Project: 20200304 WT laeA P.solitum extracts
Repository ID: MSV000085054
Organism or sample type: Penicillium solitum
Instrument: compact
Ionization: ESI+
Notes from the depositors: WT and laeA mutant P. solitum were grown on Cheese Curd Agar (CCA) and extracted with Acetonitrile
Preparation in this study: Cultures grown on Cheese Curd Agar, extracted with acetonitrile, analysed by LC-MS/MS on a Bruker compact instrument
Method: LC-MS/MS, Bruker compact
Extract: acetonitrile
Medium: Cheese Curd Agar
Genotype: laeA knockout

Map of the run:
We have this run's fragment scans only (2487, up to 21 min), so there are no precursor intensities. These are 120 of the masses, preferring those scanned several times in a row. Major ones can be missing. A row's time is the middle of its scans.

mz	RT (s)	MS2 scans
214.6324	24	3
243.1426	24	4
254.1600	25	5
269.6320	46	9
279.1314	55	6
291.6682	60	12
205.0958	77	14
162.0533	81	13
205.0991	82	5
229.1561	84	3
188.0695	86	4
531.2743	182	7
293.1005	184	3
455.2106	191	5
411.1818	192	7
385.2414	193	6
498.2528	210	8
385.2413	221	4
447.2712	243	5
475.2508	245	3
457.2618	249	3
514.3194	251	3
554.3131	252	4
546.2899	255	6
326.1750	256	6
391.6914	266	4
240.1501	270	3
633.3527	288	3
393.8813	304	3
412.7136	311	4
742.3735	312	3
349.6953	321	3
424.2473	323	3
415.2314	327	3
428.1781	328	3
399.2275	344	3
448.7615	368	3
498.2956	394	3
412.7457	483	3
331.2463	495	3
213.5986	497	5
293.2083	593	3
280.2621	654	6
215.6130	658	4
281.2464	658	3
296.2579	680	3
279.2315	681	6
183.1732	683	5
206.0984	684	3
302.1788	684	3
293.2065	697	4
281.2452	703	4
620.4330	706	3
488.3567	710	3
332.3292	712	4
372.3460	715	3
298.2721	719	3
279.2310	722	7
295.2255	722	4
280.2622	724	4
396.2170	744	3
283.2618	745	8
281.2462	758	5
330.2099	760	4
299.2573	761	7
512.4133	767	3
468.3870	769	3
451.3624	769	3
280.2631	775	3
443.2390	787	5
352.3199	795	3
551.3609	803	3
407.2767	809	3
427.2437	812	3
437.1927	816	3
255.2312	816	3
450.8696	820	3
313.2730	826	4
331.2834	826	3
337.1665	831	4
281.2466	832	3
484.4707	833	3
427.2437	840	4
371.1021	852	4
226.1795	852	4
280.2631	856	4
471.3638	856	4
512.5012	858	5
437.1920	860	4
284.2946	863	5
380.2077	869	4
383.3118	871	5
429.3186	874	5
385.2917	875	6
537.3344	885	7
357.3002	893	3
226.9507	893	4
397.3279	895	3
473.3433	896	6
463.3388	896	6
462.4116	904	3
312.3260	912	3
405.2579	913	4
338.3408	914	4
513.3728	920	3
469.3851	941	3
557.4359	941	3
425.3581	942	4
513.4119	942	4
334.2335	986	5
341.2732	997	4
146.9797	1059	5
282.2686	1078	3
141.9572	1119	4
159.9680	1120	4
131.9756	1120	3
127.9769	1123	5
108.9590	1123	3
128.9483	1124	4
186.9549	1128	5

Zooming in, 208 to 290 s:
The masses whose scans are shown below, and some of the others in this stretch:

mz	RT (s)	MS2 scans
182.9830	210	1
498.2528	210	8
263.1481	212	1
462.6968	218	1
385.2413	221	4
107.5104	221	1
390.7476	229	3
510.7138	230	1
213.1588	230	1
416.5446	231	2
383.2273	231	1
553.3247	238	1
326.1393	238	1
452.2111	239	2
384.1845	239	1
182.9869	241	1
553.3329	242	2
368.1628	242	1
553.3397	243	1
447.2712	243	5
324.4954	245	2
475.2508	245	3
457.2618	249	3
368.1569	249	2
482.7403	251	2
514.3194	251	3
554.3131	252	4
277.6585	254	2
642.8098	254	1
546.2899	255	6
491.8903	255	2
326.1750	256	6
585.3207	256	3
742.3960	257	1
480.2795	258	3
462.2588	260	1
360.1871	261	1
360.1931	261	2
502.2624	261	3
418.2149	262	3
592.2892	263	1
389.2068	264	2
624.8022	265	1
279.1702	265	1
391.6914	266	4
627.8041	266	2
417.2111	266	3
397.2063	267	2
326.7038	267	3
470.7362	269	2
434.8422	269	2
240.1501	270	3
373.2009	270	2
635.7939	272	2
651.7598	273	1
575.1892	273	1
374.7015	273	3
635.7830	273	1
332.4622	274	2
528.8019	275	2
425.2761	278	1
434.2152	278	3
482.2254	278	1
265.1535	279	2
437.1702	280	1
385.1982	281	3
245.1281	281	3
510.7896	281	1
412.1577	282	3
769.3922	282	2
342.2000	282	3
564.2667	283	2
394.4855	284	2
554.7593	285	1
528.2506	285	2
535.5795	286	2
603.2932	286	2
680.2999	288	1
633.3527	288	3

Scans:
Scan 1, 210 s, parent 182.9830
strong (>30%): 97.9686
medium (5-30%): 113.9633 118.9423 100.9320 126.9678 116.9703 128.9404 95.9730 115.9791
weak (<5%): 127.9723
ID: Reads as inorganic or metal-containing ion. Estimated probability 0.80.

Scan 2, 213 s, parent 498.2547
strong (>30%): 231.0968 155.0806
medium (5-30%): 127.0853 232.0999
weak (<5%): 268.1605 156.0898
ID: C22H36N5O8+; most likely C22H35N5O8 as [M+H]+. No structure assigned. Estimated probability 0.91. Class: Polypeptides.
Possible structures for C22H35N5O8 [M+H]+ (probability): CCC(C)C(NC(=O)C1CCCN1C(=O)CN)C(=O)N1CCCC1C(=O)NC(CC(=O)O)C(=O)O (in silico) (0.06) | CC(C)CC(NC(=O)C1CCCN1C(=O)CN)C(=O)N1CCCC1C(=O)NC(CC(=O)O)C(=O)O (in silico) (0.04) | none of these (0.90)
Assigned peaks: 268.1605 C8H22N5O5+ | 231.0968 C9H15N2O5+ | 155.0806 C7H11N2O2+

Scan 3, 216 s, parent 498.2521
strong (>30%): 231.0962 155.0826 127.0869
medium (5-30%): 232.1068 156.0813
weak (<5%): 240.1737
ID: The ion is C22H36N5O8+. Estimated probability 0.97. Class: Polypeptides.
Assigned peaks: 240.1737 C17H22N+ | 156.0813 C11H10N+ | 155.0826 C7H11N2O2+ | 127.0869 C6H11N2O+

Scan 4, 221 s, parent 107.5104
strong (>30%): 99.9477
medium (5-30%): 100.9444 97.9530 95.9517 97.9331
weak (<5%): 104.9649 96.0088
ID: Reads as inorganic or metal-containing ion. Estimated probability 0.80.

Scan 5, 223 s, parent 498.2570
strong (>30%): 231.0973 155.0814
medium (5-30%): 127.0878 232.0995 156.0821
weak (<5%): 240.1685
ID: The ion is C22H36N5O8+. Estimated probability 0.97.
Assigned peaks: 231.0973 C9H15N2O5+ | 155.0814 C7H11N2O2+ | 127.0878 C6H11N2O+

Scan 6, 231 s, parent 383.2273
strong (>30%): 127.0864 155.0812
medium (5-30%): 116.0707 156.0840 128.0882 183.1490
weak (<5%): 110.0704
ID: C18H31N4O5+; most likely C18H30N4O5 as [M+H]+. No structure assigned. Estimated probability 0.99.
Possible structures for C18H30N4O5 [M+H]+ (probability): CCC(C)C(NC(=O)C1CCCN1C(=O)CN)C(=O)N1CCCC1C(=O)O (0.18) | CC(C)CC(NC(=O)C1CCCN1C(=O)CN)C(=O)N1CCCC1C(=O)O (in silico) (0.08) | none of these (0.74)
Assigned peaks: 183.1490 C10H19N2O+ | 155.0812 C7H11N2O2+ | 127.0864 C6H11N2O+ | 116.0707 C5H10NO2+ | 110.0704 C5H8N3+

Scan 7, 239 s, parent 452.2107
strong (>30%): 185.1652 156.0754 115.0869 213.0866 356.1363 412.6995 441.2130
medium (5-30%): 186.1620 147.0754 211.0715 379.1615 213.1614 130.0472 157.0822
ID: Tentative composition C23H34NO6S+. This spectrum alone may not be enough to confirm it. Much of the strong signal is not assigned to this ion.

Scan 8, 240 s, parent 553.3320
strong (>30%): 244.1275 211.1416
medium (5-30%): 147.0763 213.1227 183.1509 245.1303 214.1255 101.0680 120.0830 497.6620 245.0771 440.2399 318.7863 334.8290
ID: C26H45N6O7+; most likely C26H44N6O7 as [M+H]+. No structure assigned. A better scan would help confirm this. Estimated probability 0.77.
Possible structures for C26H44N6O7 [M+H]+ (probability): CC(C)CC(N)C(=O)N1CCCC1C(=O)NC(C(=O)N1CCCC1C(=O)NC(CCC(N)=O)C(=O)O)C(C)C (0.38) | CCC(C)C(N)C(=O)N1CCCC1C(=O)NC(C(=O)N1CCCC1C(=O)NC(CCC(N)=O)C(=O)O)C(C)C (in silico) (0.05) | none of these (0.57)
Assigned peaks: 440.2399 C21H34N3O7+ (C5H11N3 lost) | 213.1227 C10H17N2O3+ | 211.1416 C6H19N4O4+ | 183.1509 C10H19N2O+ | 147.0763 C5H11N2O3+

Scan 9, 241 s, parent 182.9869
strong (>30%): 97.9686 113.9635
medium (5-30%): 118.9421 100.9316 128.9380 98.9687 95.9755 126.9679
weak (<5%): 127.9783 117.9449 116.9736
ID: Reads as inorganic or metal-containing ion. Estimated probability 0.80.

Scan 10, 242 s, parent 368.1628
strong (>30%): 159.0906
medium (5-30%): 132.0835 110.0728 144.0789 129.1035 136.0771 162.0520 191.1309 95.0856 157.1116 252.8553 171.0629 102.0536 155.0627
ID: C20H22N3O4+; most likely C20H21N3O4 as [M+H]+. No structure assigned. Estimated probability 0.75.
Possible structures for C20H21N3O4 [M+H]+ (probability): Tryptophyltyrosine, NC(Cc1c[nH]c2ccccc12)C(=O)NC(Cc1ccc(O)cc1)C(=O)O (0.38) | YW dipeptide, NC(Cc1ccc(O)cc1)C(=O)NC(Cc1c[nH]c2ccccc12)C(=O)O (0.10) | NC(Cc1ccc(OC(=O)C(N)Cc2c[nH]c3ccccc23)cc1)C(=O)O (0.05) | none of these (0.47)
Assigned peaks: 162.0520 C4H8N3O4+ | 159.0906 C10H11N2+ | 136.0771 C8H10NO+ | 129.1035 C6H13N2O+ | 102.0536 C4H8NO2+ | 95.0856 C7H11+

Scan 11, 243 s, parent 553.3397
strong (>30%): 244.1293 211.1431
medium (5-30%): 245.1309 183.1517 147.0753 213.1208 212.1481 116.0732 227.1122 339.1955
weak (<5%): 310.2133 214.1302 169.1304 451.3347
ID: C26H45N6O7+; most likely C26H44N6O7 as [M+H]+. No structure assigned. A better scan would help confirm this. Estimated probability 0.75.
Possible structures for C26H44N6O7 [M+H]+ (probability): CC(C)CC(N)C(=O)N1CCCC1C(=O)NC(C(=O)N1CCCC1C(=O)NC(CCC(N)=O)C(=O)O)C(C)C (0.35) | CCC(C)C(N)C(=O)N1CCCC1C(=O)NC(C(=O)N1CCCC1C(=O)NC(CCC(N)=O)C(=O)O)C(C)C (in silico) (0.03) | none of these (0.62)
Assigned peaks: 451.3347 C23H43N6O3+ (C3H2O4 lost) | 244.1293 C10H18N3O4+ | 214.1302 C8H16N5O2+ | 213.1208 C5H17N4O5+ | 211.1431 C11H19N2O2+ | 147.0753 C5H11N2O3+

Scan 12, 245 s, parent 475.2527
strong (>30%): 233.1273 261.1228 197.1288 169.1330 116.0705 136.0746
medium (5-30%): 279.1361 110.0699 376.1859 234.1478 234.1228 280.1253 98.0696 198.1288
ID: C24H35N4O6+; most likely C24H34N4O6 as [M+H]+. No structure assigned. Estimated probability 0.92. Class: Polypeptides.
Possible structures for C24H34N4O6 [M+H]+ (probability): CC(C)C(N)C(=O)N1CCCC1C(=O)NC(Cc1ccc(O)cc1)C(=O)N1CCCC1C(=O)O (in silico) (0.23) | none of these (0.77)
Assigned peaks: 376.1859 C19H26N3O5+ (C5H9NO lost) | 261.1228 C14H17N2O3+ | 234.1478 C14H20NO2+ | 234.1228 C12H16N3O2+ | 198.1288 C14H16N+ | 197.1288 C10H17N2O2+ | 169.1330 C9H17N2O+ | 136.0746 C8H10NO+ | 116.0705 C5H10NO2+ | 110.0699 C5H8N3+ | 98.0696 C4H8N3+

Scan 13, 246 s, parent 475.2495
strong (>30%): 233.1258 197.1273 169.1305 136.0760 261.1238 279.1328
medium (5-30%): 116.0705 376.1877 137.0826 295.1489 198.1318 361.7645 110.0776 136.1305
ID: C24H35N4O6+; most likely C24H34N4O6 as [M+H]+. No structure assigned. Estimated probability 0.93. Class: Polypeptides. A better scan would help confirm this.
Possible structures for C24H34N4O6 [M+H]+ (probability): CC(C)C(N)C(=O)N1CCCC1C(=O)NC(Cc1ccc(O)cc1)C(=O)N1CCCC1C(=O)O (in silico) (0.20) | none of these (0.80)
Assigned peaks: 376.1877 C19H26N3O5+ (C5H9NO lost) | 261.1238 C14H17N2O3+ | 197.1273 C10H17N2O2+ | 136.0760 C8H10NO+ | 116.0705 C5H10NO2+

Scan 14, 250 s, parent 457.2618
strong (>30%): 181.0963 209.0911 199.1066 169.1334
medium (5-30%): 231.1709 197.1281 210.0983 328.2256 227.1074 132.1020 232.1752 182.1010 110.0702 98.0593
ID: C21H37N4O7+; most likely C21H36N4O7 as [M+H]+. No structure assigned. Estimated probability 0.97. Class: Polypeptides.
Possible structures for C21H36N4O7 [M+H]+ (probability): CC(C)CC(NC(=O)C(NC(=O)C1CCCN1C(=O)C(N)CCC(=O)O)C(C)C)C(=O)O (in silico) (0.07) | CCC(C)C(NC(=O)C(NC(=O)C1CCCN1C(=O)C(N)CCC(=O)O)C(C)C)C(=O)O (in silico) (0.04) | none of these (0.89)
Assigned peaks: 231.1709 C11H23N2O3+ | 227.1074 C15H15O2+ | 210.0983 C7H16NO6+ | 209.0911 C10H13N2O3+ | 199.1066 C9H15N2O3+ | 197.1281 C10H17N2O2+ | 181.0963 C9H13N2O2+ | 169.1334 C9H17N2O+ | 132.1020 C6H14NO2+ | 110.0702 C5H8N3+ | 98.0593 C5H8NO+

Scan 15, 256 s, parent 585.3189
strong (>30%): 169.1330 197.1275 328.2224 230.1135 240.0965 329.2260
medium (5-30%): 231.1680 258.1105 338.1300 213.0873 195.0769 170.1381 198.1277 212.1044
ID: C26H45N6O9+; most likely C26H44N6O9 as [M+H]+. No structure assigned. Estimated probability 0.90.
Possible structures for C26H44N6O9 [M+H]+ (probability): CC(C)CC(NC(=O)C(NC(=O)C1CCCN1C(=O)C(CCC(=O)O)NC(=O)C(N)CCC(N)=O)C(C)C)C(=O)O (0.34) | none of these (0.66)
Assigned peaks: 338.1300 C10H20N5O8+ | 231.1680 C11H23N2O3+ | 230.1135 C9H16N3O4+ | 198.1277 C14H16N+ | 197.1275 C10H17N2O2+ | 195.0769 C9H11N2O3+ | 169.1330 C9H17N2O+

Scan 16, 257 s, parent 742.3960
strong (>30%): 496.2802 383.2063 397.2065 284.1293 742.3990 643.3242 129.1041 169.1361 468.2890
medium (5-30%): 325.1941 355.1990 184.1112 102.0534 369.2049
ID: Tentative composition C33H56N7O12+. A better scan would help confirm this. Estimated probability 0.70.
Possible structures for C33H55N7O12 [M+H]+ (probability): CCC(C)C(NC(=O)C(CCC(=O)O)NC(=O)CNC(=O)C1CCCN1C(=O)C(N)C(C)C)C(=O)NC(C(=O)NC(CCC(=O)O)C(=O)O)C(C)C (0.24) | none of these (0.76)
Assigned peaks: 742.3990 C33H56N7O12+ precursor | 184.1112 C13H14N+ | 129.1041 C6H13N2O+

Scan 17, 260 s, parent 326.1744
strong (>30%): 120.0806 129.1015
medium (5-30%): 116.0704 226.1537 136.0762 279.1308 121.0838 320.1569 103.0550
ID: Likely the lipid FA 11:4 amide of phenylalanine (C20H23NO3, [M+H]+). Estimated probability 0.75.
Assigned peaks: 136.0762 C8H10NO+ (C12H14O2 lost) | 120.0806 C8H10N+ | 116.0704 C5H10NO2+ | 103.0550 C8H7+

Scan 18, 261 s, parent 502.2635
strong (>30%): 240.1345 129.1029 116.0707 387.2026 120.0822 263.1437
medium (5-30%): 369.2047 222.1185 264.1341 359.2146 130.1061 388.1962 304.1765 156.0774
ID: C25H36N5O6+; most likely C25H35N5O6 as [M+H]+. No structure assigned. A better scan would help confirm this. Estimated probability 0.89.
Possible structures for C25H35N5O6 [M+H]+ (probability): NCCCCC(NC(=O)C1CCC(=O)N1)C(=O)NC(Cc1ccccc1)C(=O)N1CCCC1C(=O)O (in silico) (0.18) | none of these (0.82)
Assigned peaks: 388.1962 C19H26N5O4+ (C6H10O2 lost) | 387.2026 C20H27N4O4+ (C5H9NO2 lost) | 264.1341 C13H18N3O3+ | 263.1437 C19H19O+ | 240.1345 C11H18N3O3+ | 222.1185 C6H16N5O4+ | 156.0774 C6H10N3O2+ | 129.1029 C6H13N2O+ | 120.0822 C8H10N+ | 116.0707 C5H10NO2+

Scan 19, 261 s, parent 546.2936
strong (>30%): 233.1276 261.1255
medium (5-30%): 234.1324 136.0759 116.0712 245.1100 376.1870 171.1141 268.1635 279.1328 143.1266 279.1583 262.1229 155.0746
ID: Tentatively CC(N)C(=O)NC(C(=O)N1CCCC1C(=O)NC(Cc1ccc(O)cc1)C(=O)N1CCCC1C(=O)O)C(C)C or a related isomer (C27H39N5O7, [M+H]+). Estimated probability 0.59. Class: Polypeptides.
Assigned peaks: 262.1229 C18H16NO+ | 233.1276 C13H17N2O2+ | 171.1141 C8H15N2O2+ | 136.0759 C8H10NO+ | 116.0712 C5H10NO2+

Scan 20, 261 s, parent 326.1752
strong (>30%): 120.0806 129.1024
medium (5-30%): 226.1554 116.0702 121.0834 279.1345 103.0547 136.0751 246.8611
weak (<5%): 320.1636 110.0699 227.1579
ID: Likely the lipid FA 11:4 amide of phenylalanine (C20H23NO3, [M+H]+). Estimated probability 0.74.
Assigned peaks: 136.0751 C8H10NO+ (C12H14O2 lost) | 120.0806 C8H10N+ | 116.0702 C5H10NO2+ | 103.0547 C8H7+

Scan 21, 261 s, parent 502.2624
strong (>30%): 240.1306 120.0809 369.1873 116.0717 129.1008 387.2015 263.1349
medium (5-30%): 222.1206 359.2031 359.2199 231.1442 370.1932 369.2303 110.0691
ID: C25H36N5O6+; most likely C25H35N5O6 as [M+H]+. No structure assigned. A better scan would help confirm this. Estimated probability 0.89.
Possible structures for C25H35N5O6 [M+H]+ (probability): NCCCCC(NC(=O)C1CCC(=O)N1)C(=O)NC(Cc1ccccc1)C(=O)N1CCCC1C(=O)O (in silico) (0.18) | none of these (0.82)
Assigned peaks: 387.2015 C20H27N4O4+ (C5H9NO2 lost) | 263.1349 C9H19N4O5+ | 240.1306 C6H18N5O5+ | 231.1442 C9H19N4O3+ | 222.1206 C6H16N5O4+ | 120.0809 C8H10N+ | 116.0717 C5H10NO2+

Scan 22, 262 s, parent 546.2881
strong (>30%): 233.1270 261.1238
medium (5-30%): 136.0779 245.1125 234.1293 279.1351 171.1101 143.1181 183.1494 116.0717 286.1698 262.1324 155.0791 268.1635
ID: Tentatively CC(N)C(=O)NC(C(=O)N1CCCC1C(=O)NC(Cc1ccc(O)cc1)C(=O)N1CCCC1C(=O)O)C(C)C or a related isomer (C27H39N5O7, [M+H]+). Estimated probability 0.58. Class: Polypeptides. A better scan would help confirm this.
Assigned peaks: 286.1698 C8H24N5O6+ | 261.1238 C14H17N2O3+ | 245.1125 C10H17N2O5+ | 183.1494 C10H19N2O+ | 143.1181 C7H15N2O+ | 116.0717 C5H10NO2+

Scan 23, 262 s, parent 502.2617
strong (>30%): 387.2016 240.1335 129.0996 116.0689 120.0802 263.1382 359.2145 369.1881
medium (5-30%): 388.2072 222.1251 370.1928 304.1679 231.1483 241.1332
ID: C25H36N5O6+; most likely C25H35N5O6 as [M+H]+. No structure assigned. Estimated probability 0.86.
Possible structures for C25H35N5O6 [M+H]+ (probability): NCCCCC(NC(=O)C1CCC(=O)N1)C(=O)NC(Cc1ccccc1)C(=O)N1CCCC1C(=O)O (in silico) (0.20) | none of these (0.80)
Assigned peaks: 387.2016 C20H27N4O4+ (C5H9NO2 lost) | 370.1928 C24H24N3O+ | 241.1332 C15H17N2O+ | 240.1335 C11H18N3O3+ | 231.1483 C14H19N2O+ | 120.0802 C8H10N+

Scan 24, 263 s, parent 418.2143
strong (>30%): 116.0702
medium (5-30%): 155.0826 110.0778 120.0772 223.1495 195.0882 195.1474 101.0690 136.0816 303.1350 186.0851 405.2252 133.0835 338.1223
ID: C21H29N4O5+; most likely C21H28N4O5 as [M+H]+. No structure assigned. Estimated probability 0.83. Class: Polypeptides. What was isolated is the M+1 isotope of that ion.

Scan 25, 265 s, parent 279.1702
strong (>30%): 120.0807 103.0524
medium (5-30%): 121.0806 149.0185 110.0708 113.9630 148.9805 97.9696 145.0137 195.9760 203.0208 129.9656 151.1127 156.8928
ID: C15H23N2O3+; most likely C15H22N2O3 as [M+H]+. No structure assigned. Estimated probability 0.77. Class: Carboxylic acids and derivatives.
Assigned peaks: 151.1127 C10H15O+ (C5H8N2O2 lost) | 120.0807 C8H10N+ (C7H13NO3 lost) | 103.0524 C8H7+ (C7H16N2O3 lost)

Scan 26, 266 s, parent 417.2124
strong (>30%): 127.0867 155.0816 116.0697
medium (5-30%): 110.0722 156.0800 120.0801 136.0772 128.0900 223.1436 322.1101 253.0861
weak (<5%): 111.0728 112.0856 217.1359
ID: Tentative composition C21H29N4O5+. Estimated probability 0.58.
Possible structures for C21H28N4O5 [M+H]+ (probability): NC(Cc1ccccc1)C(=O)N1CCCC1C(=O)NCC(=O)N1CCCC1C(=O)O (0.12) | NCC(=O)N1CCCC1C(=O)NC(Cc1ccccc1)C(=O)N1CCCC1C(=O)O (in silico) (0.05) | CC=C(NC(=O)C(C)N)C(=O)NC(Cc1ccccc1)C(=O)N1CCCC1C(=O)O (in silico) (0.04) | none of these (0.79)
Assigned peaks: 253.0861 C16H13O3+ (C5H16N4O2 lost) | 223.1436 C12H19N2O2+ (C9H10N2O3 lost) | 217.1359 C13H17N2O+ | 156.0800 C11H10N+ | 155.0816 C7H11N2O2+ | 136.0772 C8H10NO+ | 127.0867 C6H11N2O+ | 120.0801 C8H10N+ | 116.0697 C5H10NO2+ | 112.0856 C5H10N3+ | 110.0722 C5H8N3+

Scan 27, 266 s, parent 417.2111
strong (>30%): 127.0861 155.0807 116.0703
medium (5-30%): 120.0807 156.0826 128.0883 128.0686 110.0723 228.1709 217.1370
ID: C21H29N4O5+; most likely C21H28N4O5 as [M+H]+. No structure assigned. Estimated probability 0.96. Class: Polypeptides.
Possible structures for C21H28N4O5 [M+H]+ (probability): NCC(=O)N1CCCC1C(=O)NC(Cc1ccccc1)C(=O)N1CCCC1C(=O)O (in silico) (0.18) | none of these (0.82)
Assigned peaks: 228.1709 C11H22N3O2+ (C10H7NO3 lost) | 155.0807 C7H11N2O2+ | 127.0861 C6H11N2O+ | 120.0807 C8H10N+ | 116.0703 C5H10NO2+ | 110.0723 C5H8N3+

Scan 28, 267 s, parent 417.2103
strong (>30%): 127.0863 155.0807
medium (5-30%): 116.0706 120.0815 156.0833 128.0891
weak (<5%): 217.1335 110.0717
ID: C21H29N4O5+; most likely C21H28N4O5 as [M+H]+. No structure assigned. Estimated probability 0.95. Class: Polypeptides.
Possible structures for C21H28N4O5 [M+H]+ (probability): NCC(=O)N1CCCC1C(=O)NC(Cc1ccccc1)C(=O)N1CCCC1C(=O)O (in silico) (0.21) | none of these (0.79)
Assigned peaks: 217.1335 C13H17N2O+ | 155.0807 C7H11N2O2+ | 127.0863 C6H11N2O+ | 120.0815 C8H10N+ | 116.0706 C5H10NO2+ | 110.0717 C5H8N3+

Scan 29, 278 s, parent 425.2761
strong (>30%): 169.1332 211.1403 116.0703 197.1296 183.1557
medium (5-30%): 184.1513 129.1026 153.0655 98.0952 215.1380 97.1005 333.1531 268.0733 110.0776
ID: C21H37N4O5+; most likely C21H36N4O5 as [M+H]+. No structure assigned. A better scan would help confirm this. Estimated probability 0.87.
Possible structures for C21H36N4O5 [M+H]+ (probability): CC(C)CC(N)C(=O)N1CCCC1C(=O)NC(C(=O)N1CCCC1C(=O)O)C(C)C (in silico) (0.12) | CCC(C)C(N)C(=O)N1CCCC1C(=O)NC(C(=O)N1CCCC1C(=O)O)C(C)C (in silico) (0.04) | none of these (0.84)
Assigned peaks: 215.1380 C10H19N2O3+ | 211.1403 C6H19N4O4+ | 197.1296 C10H17N2O2+ | 169.1332 C9H17N2O+ | 153.0655 C7H9N2O2+ | 129.1026 C6H13N2O+ | 116.0703 C5H10NO2+ | 98.0952 C6H12N+ | 97.1005 C7H13+

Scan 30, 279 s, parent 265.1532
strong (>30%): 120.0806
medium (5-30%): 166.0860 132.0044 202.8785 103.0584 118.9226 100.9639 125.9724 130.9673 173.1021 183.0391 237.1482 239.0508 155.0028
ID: Tentatively Phenylalanylvaline, CC(C)C(NC(=O)C(N)Cc1ccccc1)C(=O)O or a related isomer (C14H20N2O3, [M+H]+). A better scan would help confirm this. Estimated probability 0.54.
Possible structures for C14H20N2O3 [M+H]+ (probability): Phenylalanylvaline, CC(C)C(NC(=O)C(N)Cc1ccccc1)C(=O)O (0.10) | none of these (0.90)
Assigned peaks: 166.0860 C9H12NO2+ (C5H9NO lost) | 120.0806 C8H10N+ (C6H11NO3 lost)

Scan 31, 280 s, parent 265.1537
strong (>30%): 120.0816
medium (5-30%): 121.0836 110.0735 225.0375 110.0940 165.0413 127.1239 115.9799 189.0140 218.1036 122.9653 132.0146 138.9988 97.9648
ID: Tentatively Phenylalanylvaline, CC(C)C(NC(=O)C(N)Cc1ccccc1)C(=O)O or a related isomer (C14H20N2O3, [M+H]+). Estimated probability 0.58.
Possible structures for C14H20N2O3 [M+H]+ (probability): Phenylalanylvaline, CC(C)C(NC(=O)C(N)Cc1ccccc1)C(=O)O (0.14) | none of these (0.86)
Assigned peaks: 127.1239 C7H15N2+ (C7H6O3 lost) | 120.0816 C8H10N+ (C6H11NO3 lost)

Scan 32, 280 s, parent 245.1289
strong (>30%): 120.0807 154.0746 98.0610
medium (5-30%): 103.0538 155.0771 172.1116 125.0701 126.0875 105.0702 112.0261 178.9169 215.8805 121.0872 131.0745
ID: C14H17N2O2+; most likely C14H16N2O2 as [M+H]+. No structure assigned. Estimated probability 0.74.
Possible structures for C14H16N2O2 [M+H]+ (probability): cyclo(L-Phe-D-Pro), O=C1NC(Cc2ccccc2)C(=O)N2CCCC12 (0.25) | none of these (0.75)
Assigned peaks: 172.1116 C12H14N+ (C2H3NO2 lost) | 125.0701 C6H9N2O+ (C8H8O lost) | 120.0807 C8H10N+ (C6H7NO2 lost) | 105.0702 C8H9+ (C6H8N2O2 lost) | 103.0538 C8H7+ (C6H10N2O2 lost) | 98.0610 C5H8NO+ (C9H9NO lost)

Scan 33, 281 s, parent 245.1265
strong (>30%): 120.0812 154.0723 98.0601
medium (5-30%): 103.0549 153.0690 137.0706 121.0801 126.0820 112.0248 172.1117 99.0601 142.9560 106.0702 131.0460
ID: Likely cyclo(L-Phe-D-Pro), O=C1NC(Cc2ccccc2)C(=O)N2CCCC12 or a close isomer (C14H16N2O2, [M+H]+). Estimated probability 0.79. Class: Carboxylic acids and derivatives.
Assigned peaks: 172.1117 C12H14N+ (C2H3NO2 lost) | 153.0690 C12H9+ (C2H8N2O2 lost) | 137.0706 C7H9N2O+ (C7H8O lost) | 120.0812 C8H10N+ (C6H7NO2 lost) | 103.0549 C8H7+ (C6H10N2O2 lost) | 98.0601 C5H8NO+ (C9H9NO lost)

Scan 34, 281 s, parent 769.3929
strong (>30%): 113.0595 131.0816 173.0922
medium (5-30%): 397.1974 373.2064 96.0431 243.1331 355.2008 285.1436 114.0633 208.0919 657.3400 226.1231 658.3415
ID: Tentative composition C35H57N6O13+. Estimated probability 0.70.
Possible structures for C35H56N6O13 [M+H]+ (probability): desferricoprogen, CC(=O)NC(CCCN(O)C(=O)C=C(C)CCO)C(=O)OCCC(C)=CC(=O)N(O)CCCC1NC(=O)C(CCCN(O)C(=O)C=C(C)CCO)NC1=O (0.36) | CC(=O)NC(CCN(O)C(=O)C=C(C)CCO)CC(=O)OCCC(C)=CC(=O)N(O)CCCC1NC(=O)C(CCCN(O)C(=O)C=C(C)CCO)NC1=O (0.07) | none of these (0.57)
Assigned peaks: 226.1231 C15H16NO+ | 208.0919 C6H14N3O5+ | 173.0922 C7H13N2O3+ | 131.0816 C5H11N2O2+ | 113.0595 C6H9O2+

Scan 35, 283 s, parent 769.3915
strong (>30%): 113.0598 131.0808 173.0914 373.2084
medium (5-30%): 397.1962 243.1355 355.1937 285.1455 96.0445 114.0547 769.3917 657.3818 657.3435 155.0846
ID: Tentative composition C35H57N6O13+. Estimated probability 0.70.
Possible structures for C35H56N6O13 [M+H]+ (probability): desferricoprogen, CC(=O)NC(CCCN(O)C(=O)C=C(C)CCO)C(=O)OCCC(C)=CC(=O)N(O)CCCC1NC(=O)C(CCCN(O)C(=O)C=C(C)CCO)NC1=O (0.36) | CC(=O)NC(CCN(O)C(=O)C=C(C)CCO)CC(=O)OCCC(C)=CC(=O)N(O)CCCC1NC(=O)C(CCCN(O)C(=O)C=C(C)CCO)NC1=O (0.07) | none of these (0.57)
Assigned peaks: 769.3917 C35H57N6O13+ precursor | 173.0914 C7H13N2O3+ | 155.0846 C12H11+ | 131.0808 C5H11N2O2+ | 114.0547 C5H8NO2+ | 113.0598 C6H9O2+ | 96.0445 C5H6NO+

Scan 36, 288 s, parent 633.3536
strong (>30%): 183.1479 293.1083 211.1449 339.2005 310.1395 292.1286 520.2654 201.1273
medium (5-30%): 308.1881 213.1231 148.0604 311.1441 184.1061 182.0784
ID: C31H49N6O8+; most likely C31H48N6O8 as [M+H]+. No structure assigned. Estimated probability 0.84. Class: Polypeptides. A better scan would help confirm this.
Assigned peaks: 520.2654 C26H38N3O8+ (C5H11N3 lost) | 213.1231 C10H17N2O3+ | 211.1449 C11H19N2O2+ | 201.1273 C14H17O+ | 182.0784 C4H12N3O5+

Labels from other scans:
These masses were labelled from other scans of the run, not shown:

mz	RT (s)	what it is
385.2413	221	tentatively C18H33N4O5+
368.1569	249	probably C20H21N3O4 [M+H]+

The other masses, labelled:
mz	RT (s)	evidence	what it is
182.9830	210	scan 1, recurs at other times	probably an inorganic or metal-containing ion (perhaps background, or a peak's tail)
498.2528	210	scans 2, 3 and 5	probably C22H35N5O8 [M+H]+
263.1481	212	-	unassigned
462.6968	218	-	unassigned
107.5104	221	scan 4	probably an inorganic or metal-containing ion
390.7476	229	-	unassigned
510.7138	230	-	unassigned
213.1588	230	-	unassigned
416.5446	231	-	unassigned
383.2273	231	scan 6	probably C18H30N4O5 [M+H]+
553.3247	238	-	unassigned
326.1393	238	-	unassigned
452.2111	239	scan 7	tentatively C23H34NO6S+ (the spectrum may be mixed)
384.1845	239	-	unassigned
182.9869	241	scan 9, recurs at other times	probably an inorganic or metal-containing ion (perhaps background, or a peak's tail)
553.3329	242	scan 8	probably C26H44N6O7 [M+H]+
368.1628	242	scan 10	probably C20H21N3O4 [M+H]+
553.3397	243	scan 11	probably C26H44N6O7 [M+H]+
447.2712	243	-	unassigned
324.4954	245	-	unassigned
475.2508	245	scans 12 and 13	probably C24H34N4O6 [M+H]+
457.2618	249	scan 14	probably C21H36N4O7 [M+H]+
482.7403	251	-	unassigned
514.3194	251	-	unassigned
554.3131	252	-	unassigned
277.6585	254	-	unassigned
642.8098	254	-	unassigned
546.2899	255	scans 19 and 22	tentatively CC(N)C(=O)NC(C(=O)N1CCCC1C(=O)NC(Cc1ccc(O)cc1)C(=O)N1CCCC1C(=O)O)C(C)C or an isomer, C27H39N5O7 [M+H]+
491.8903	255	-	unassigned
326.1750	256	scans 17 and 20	likely FA 11:4 amide of phenylalanine, C20H23NO3 [M+H]+
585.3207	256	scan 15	probably C26H44N6O9 [M+H]+
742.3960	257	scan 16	tentatively C33H56N7O12+
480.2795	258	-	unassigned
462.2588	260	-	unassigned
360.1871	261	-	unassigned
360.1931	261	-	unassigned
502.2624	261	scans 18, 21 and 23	probably C25H35N5O6 [M+H]+
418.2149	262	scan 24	perhaps an isotope peak of C21H29N4O5+
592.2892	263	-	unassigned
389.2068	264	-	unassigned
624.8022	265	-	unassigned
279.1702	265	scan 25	probably C15H22N2O3 [M+H]+
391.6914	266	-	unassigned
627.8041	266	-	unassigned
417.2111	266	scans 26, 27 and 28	probably C21H28N4O5 [M+H]+
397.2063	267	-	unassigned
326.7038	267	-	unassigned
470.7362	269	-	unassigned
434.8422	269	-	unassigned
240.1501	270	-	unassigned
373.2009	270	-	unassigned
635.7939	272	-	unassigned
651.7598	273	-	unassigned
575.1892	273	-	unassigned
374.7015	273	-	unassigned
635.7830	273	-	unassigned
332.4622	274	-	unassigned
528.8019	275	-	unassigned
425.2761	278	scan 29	probably C21H36N4O5 [M+H]+
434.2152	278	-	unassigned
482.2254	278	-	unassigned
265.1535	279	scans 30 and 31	tentatively Phenylalanylvaline or an isomer, C14H20N2O3 [M+H]+
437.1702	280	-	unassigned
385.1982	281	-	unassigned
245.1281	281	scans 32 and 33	likely cyclo(L-Phe-D-Pro) or an isomer, C14H16N2O2 [M+H]+
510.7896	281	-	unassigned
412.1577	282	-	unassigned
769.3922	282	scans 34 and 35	tentatively C35H57N6O13+
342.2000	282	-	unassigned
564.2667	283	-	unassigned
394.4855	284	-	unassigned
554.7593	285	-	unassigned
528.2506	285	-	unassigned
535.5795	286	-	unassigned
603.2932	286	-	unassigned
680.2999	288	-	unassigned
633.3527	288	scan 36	probably C31H48N6O8 [M+H]+